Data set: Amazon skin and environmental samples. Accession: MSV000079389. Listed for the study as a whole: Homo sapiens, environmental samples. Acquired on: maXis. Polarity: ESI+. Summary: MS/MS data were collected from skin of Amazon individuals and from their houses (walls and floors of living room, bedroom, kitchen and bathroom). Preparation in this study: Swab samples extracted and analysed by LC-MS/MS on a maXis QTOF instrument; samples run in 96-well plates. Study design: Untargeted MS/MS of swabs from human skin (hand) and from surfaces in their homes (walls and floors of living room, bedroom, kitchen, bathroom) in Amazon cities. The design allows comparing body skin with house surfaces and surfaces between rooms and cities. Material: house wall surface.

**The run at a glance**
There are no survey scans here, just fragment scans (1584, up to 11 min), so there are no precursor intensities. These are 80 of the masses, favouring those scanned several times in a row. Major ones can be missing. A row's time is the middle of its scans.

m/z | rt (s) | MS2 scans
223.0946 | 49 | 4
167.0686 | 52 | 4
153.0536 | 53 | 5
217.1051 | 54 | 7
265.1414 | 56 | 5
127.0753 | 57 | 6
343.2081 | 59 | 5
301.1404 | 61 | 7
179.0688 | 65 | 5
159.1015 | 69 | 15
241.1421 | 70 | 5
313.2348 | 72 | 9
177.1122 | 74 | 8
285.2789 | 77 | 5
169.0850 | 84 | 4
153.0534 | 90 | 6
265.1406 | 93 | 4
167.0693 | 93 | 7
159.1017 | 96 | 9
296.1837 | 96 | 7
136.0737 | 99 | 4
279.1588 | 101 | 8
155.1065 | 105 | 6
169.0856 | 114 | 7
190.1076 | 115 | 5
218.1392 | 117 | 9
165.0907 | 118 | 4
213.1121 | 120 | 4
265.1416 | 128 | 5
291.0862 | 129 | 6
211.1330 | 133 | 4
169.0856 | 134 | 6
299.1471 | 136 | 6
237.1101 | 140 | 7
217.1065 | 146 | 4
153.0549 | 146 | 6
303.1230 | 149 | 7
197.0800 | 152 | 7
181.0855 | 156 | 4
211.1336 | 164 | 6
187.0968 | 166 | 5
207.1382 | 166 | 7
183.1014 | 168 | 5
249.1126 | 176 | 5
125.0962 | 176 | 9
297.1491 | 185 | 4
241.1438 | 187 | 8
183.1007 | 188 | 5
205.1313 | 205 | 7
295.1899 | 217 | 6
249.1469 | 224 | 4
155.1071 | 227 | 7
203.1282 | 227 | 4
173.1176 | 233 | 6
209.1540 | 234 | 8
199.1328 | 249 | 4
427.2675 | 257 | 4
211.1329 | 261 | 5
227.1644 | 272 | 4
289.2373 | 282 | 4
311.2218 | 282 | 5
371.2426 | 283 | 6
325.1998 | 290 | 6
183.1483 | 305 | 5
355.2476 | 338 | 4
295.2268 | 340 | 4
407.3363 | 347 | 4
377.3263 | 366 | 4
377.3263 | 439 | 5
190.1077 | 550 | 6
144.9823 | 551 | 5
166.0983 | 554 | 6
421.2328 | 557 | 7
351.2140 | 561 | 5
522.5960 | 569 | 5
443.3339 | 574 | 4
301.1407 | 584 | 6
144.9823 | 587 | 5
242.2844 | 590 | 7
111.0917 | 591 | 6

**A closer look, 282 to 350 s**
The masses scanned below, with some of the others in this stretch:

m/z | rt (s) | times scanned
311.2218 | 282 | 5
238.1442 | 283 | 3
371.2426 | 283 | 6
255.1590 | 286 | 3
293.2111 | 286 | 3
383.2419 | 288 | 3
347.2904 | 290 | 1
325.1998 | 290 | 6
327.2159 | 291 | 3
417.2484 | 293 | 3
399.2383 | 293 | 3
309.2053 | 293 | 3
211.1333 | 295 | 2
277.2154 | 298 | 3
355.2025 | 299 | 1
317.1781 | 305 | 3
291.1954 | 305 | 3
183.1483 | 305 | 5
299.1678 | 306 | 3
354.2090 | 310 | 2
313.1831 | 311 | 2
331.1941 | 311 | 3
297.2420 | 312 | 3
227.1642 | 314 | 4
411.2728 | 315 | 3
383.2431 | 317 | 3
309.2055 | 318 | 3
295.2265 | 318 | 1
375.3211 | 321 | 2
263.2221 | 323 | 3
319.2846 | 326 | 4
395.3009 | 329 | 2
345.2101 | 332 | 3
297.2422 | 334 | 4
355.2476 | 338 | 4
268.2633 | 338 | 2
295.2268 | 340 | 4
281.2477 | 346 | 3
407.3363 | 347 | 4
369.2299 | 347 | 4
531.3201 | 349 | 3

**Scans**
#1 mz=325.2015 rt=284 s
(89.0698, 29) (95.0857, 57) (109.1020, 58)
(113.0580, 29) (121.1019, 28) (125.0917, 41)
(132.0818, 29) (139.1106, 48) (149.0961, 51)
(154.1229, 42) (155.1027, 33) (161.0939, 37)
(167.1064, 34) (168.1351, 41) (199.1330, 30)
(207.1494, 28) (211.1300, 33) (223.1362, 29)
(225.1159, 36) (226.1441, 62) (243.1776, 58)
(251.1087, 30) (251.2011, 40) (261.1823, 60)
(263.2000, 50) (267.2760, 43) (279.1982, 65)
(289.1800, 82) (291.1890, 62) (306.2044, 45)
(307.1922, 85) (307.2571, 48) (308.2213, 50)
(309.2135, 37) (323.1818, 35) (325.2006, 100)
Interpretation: Likely formula C18H28O5 ([M+H]+, ion C18H29O5+). Much of the strong signal is not assigned to this ion.

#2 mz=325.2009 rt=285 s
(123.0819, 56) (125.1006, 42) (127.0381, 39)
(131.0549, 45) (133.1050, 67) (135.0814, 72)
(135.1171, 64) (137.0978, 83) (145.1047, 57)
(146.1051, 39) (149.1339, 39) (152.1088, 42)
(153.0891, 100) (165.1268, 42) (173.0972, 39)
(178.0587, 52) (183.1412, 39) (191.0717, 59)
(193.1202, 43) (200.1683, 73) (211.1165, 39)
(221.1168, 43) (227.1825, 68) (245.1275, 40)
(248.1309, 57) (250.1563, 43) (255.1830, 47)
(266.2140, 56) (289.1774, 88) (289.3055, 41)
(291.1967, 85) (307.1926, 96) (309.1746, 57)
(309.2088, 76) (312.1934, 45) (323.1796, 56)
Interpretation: Composition C18H29O5+; not identified further. This scan alone may not settle the call. Much of the strong signal is not assigned to this ion.

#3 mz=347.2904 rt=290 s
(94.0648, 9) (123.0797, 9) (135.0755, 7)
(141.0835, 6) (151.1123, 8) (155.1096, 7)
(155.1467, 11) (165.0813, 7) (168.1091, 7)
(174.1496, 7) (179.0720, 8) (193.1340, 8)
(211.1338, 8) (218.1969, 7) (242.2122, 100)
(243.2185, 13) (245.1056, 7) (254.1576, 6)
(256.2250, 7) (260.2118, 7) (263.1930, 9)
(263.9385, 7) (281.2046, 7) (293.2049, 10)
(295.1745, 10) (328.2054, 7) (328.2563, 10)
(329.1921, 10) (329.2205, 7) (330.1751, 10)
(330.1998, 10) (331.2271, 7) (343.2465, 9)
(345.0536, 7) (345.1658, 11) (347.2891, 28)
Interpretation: Small ions: 174.1496 C9H20NO2+, 94.0648 C6H8N+. Candidate ion formulas, none certain: C18H39N2O4+ 0.14. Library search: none.

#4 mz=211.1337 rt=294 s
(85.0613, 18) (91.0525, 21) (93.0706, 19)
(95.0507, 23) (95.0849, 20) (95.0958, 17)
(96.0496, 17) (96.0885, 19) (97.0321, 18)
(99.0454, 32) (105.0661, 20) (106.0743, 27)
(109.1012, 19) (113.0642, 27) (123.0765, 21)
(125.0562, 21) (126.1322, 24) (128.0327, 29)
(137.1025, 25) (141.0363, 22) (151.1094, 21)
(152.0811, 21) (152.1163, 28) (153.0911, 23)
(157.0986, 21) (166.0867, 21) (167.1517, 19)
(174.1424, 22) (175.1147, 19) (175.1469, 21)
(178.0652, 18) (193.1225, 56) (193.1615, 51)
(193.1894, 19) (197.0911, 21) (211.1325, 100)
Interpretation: Composition C12H19O3+; not identified further. Much of the strong signal is not assigned to this ion.

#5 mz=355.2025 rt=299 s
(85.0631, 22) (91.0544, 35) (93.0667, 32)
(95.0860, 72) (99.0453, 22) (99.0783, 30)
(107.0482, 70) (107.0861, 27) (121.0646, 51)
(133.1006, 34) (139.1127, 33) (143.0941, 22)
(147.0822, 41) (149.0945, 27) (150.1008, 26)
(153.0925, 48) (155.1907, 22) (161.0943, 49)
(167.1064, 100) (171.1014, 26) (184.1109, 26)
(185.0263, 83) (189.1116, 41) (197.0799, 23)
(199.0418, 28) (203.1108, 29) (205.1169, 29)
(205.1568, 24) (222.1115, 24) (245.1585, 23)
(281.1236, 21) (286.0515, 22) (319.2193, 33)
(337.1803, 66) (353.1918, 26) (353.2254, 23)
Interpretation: Small ions: 139.1127 C9H15O+, 133.1006 C10H13+, 107.0861 C8H11+, 95.0860 C7H11+, 91.0544 C7H7+. Formula: undetermined. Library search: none.

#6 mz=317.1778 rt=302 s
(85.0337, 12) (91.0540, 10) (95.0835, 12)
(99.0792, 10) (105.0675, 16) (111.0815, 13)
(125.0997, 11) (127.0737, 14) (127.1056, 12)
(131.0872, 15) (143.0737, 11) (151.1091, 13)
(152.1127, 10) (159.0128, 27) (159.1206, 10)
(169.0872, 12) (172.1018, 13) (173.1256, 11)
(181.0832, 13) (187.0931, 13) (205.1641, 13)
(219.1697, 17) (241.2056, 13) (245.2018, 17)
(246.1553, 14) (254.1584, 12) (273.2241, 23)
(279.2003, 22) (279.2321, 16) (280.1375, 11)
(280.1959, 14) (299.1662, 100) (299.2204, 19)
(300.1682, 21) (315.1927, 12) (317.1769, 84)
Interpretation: Losses from the precursor: H2O to 299.1662. Small ions: 111.0815 C7H11O+, 91.0540 C7H7+. Formula: undetermined. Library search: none.

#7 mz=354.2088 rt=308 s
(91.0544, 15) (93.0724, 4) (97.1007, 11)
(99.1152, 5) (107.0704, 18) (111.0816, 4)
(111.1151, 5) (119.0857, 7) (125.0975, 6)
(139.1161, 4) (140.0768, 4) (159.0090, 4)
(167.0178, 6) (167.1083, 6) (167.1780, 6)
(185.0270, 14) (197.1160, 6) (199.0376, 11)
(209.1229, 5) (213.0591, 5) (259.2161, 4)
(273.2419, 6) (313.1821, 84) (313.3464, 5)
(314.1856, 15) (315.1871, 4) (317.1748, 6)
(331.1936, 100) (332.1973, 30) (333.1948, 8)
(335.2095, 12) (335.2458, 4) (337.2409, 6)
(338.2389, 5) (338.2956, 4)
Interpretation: Small ions: 119.0857 C9H11+, 107.0704 C4H11O3+, 97.1007 C7H13+, 91.0544 C7H7+. Formula: undetermined. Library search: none.

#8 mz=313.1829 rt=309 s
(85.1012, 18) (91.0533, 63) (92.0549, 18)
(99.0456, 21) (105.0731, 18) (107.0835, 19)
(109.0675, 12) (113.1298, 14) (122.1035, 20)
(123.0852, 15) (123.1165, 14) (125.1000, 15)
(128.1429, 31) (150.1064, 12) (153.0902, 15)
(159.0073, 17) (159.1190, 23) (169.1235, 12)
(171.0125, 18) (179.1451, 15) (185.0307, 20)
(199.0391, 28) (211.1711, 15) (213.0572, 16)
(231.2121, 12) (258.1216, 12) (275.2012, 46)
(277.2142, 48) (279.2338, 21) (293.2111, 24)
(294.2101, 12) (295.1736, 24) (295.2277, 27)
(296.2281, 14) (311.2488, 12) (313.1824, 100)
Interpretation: Small ions: 128.1429 C8H18N+, 123.1165 C9H15+, 85.1012 C6H13+. Formula: undetermined. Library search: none.

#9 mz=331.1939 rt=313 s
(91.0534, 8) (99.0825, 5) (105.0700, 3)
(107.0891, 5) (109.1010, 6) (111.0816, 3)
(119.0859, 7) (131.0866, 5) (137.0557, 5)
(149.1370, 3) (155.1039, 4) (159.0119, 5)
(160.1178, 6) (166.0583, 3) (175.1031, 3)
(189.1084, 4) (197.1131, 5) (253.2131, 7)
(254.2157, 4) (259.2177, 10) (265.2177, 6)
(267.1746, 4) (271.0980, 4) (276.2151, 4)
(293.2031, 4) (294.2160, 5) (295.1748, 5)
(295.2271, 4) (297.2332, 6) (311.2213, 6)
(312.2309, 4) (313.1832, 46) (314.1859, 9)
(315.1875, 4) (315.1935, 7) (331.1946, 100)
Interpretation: Losses from the precursor: H2O to 313.1832. Small ions: 131.0866 C10H11+, 119.0859 C9H11+, 109.1010 C8H13+, 105.0700 C8H9+. Candidate ion formulas, none certain: C17H31O4S+ 0.31. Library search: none.

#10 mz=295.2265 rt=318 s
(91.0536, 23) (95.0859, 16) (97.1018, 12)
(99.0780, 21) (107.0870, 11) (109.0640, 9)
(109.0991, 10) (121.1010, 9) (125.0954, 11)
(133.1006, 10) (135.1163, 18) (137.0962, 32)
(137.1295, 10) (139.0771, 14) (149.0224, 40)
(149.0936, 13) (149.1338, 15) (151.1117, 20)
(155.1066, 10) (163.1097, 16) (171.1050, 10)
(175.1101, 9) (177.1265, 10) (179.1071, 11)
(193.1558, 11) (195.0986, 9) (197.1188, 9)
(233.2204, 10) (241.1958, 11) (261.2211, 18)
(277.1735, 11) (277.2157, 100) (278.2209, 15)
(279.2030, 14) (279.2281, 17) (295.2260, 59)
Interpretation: Composition C18H31O3+; not identified further.
Peak formulas, by exact mass: 91.0536: C7H7+ | 95.0859: C7H11+ | 97.1018: C7H13+ | 109.0640: C7H9O+ | 121.1010: C9H13+ | 125.0954: C8H13O+ | 133.1006: C10H13+ | 135.1163: C10H15+ | 137.0962: C9H13O+ | 151.1117: C10H15O+ | 155.1066: C9H15O2+ | 177.1265: C12H17O+ | 179.1071: C11H15O2+ | 241.1958: C18H25+ | 277.2157: C18H29O2+ | 295.2260: precursor

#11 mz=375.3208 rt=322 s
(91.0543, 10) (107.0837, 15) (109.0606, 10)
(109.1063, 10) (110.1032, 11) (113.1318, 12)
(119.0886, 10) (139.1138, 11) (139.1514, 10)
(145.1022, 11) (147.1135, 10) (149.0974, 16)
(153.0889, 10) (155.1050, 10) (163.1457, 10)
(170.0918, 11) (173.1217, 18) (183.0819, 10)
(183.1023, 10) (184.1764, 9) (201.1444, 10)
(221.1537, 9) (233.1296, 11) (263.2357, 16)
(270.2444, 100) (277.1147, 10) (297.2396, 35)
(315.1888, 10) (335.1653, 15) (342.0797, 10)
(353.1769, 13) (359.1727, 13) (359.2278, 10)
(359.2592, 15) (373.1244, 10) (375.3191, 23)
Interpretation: Small ions: 170.0918 C7H12N3O2+, 145.1022 C11H13+, 113.1318 C8H17+, 91.0543 C7H7+. Formula: undetermined. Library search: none.

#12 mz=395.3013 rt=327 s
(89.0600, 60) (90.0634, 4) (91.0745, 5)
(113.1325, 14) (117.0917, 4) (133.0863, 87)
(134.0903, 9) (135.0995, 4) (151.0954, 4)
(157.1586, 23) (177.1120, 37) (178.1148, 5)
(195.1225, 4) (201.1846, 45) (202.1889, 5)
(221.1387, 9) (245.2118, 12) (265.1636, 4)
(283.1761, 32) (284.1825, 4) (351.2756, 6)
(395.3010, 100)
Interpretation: Likely formula C20H42O7 ([M+H]+, ion C20H43O7+).
Peak formulas, by exact mass: 89.0600: C4H9O2+ | 91.0745: C4H11O2+ | 113.1325: C8H17+ | 117.0917: C6H13O2+ | 133.0863: C6H13O3+ | 151.0954: C6H15O4+ | 157.1586: C10H21O+ | 177.1120: C8H17O4+ | 195.1225: C8H19O5+ | 201.1846: C12H25O2+ | 221.1387: C10H21O5+ | 245.2118: C14H29O3+ | 265.1636: C12H25O6+ | 283.1761: C12H27O7+ | 351.2756: C18H39O6+ | 395.3010: precursor
Possible structures for C20H42O7 [M+H]+ (probability): CCCCCCCCOCCOCCOCCOCCOCCOCCO, p=0.27 | something else, p=0.73

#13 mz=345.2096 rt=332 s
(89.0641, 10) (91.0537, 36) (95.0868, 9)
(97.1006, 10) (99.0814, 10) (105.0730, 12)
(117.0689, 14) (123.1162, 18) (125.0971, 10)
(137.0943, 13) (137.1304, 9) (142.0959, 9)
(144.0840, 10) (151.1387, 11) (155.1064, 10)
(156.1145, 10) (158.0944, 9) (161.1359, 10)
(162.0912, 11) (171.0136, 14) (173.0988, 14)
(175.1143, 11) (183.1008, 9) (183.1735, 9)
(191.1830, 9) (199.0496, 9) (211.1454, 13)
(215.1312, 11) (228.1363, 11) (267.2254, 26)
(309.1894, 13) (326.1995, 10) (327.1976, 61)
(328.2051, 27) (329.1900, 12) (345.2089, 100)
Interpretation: Losses from the precursor: H2O to 327.1976, 2 H2O to 309.1894. Small ions: 125.0971 C8H13O+, 123.1162 C9H15+, 99.0814 C6H11O+, 97.1006 C7H13+, 91.0537 C7H7+. Formula: undetermined. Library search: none.

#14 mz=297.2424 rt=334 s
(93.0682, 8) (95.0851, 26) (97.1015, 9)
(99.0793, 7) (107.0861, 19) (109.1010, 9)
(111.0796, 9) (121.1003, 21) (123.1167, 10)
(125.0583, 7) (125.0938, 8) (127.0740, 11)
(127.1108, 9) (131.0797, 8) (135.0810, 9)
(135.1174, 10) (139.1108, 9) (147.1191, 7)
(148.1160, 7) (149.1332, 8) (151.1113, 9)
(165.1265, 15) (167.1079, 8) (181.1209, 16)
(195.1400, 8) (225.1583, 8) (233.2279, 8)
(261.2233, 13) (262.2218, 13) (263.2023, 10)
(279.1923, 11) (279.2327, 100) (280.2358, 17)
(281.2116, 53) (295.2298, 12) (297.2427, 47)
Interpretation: Composition C18H33O3+; not identified further.
Peak formulas, by exact mass: 95.0851: C7H11+ | 97.1015: C7H13+ | 107.0861: C8H11+ | 109.1010: C8H13+ | 111.0796: C7H11O+ | 121.1003: C9H13+ | 123.1167: C9H15+ | 127.1108: C8H15O+ | 135.0810: C9H11O+ | 135.1174: C10H15+ | 139.1108: C9H15O+ | 149.1332: C11H17+ | 151.1113: C10H15O+ | 165.1265: C11H17O+ | 233.2279: C17H29+ | 263.2023: C17H27O2+ | 279.2327: C18H31O2+ | 281.2116: C17H29O3+ | 297.2427: precursor

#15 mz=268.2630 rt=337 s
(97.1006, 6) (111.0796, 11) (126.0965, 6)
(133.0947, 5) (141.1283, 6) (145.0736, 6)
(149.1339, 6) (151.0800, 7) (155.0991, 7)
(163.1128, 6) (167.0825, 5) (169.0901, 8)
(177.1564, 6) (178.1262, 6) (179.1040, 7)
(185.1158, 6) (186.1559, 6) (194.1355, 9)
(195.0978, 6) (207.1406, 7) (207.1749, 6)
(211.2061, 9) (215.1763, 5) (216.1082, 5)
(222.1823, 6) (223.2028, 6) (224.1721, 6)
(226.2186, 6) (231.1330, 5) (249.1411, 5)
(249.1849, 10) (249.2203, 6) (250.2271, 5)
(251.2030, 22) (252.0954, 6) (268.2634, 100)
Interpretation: Small ions: 141.1283 C9H17O+, 97.1006 C7H13+. Formula: undetermined. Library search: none.

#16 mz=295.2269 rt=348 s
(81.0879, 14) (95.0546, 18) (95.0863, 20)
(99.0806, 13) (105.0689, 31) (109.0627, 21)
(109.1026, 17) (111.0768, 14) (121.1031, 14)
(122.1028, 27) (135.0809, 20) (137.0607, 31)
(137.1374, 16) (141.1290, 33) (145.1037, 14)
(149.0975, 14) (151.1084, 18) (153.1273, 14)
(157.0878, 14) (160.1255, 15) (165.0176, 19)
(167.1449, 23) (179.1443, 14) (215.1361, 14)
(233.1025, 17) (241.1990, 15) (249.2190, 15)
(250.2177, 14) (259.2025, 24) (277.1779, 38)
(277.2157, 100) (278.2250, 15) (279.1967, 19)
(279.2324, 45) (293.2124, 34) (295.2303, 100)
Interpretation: Losses from the precursor: H2O to 277.2157. Small ions: 137.0607 C8H9O2+, 135.0809 C9H11O+, 95.0863 C7H11+. Formula: undetermined. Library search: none.

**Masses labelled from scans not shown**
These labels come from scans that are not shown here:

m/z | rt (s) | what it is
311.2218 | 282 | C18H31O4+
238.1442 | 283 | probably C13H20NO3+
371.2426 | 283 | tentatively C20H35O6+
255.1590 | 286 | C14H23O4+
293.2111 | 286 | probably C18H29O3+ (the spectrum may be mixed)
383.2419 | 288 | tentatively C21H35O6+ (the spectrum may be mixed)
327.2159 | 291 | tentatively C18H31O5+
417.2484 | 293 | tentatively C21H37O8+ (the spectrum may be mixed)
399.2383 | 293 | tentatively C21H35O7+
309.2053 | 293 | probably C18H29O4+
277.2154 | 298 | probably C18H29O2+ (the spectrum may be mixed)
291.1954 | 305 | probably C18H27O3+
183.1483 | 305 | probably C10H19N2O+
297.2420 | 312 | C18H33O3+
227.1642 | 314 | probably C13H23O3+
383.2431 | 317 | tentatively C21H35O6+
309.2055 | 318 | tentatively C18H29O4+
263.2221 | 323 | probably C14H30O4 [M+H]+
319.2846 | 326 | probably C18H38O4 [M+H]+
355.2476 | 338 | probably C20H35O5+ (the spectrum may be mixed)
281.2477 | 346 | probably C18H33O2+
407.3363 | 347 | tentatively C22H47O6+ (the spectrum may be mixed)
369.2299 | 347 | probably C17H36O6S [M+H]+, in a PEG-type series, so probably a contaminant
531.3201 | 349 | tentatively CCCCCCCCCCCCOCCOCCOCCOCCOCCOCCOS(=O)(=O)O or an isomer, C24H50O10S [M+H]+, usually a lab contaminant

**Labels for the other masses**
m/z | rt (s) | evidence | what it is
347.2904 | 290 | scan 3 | not assigned
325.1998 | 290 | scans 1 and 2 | probably C18H28O5 [M+H]+ (the spectrum may be mixed)
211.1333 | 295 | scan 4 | probably C12H19O3+ (the spectrum may be mixed)
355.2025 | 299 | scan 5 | not assigned
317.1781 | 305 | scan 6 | not assigned
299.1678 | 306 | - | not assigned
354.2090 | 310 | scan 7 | not assigned
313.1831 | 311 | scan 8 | not assigned
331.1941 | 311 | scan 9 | not assigned
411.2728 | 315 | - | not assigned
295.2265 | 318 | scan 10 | C18H31O3+
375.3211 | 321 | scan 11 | not assigned
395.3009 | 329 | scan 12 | probably C20H42O7 [M+H]+
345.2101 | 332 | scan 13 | not assigned
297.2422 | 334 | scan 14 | C18H33O3+
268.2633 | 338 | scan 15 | not assigned
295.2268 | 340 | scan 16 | not assigned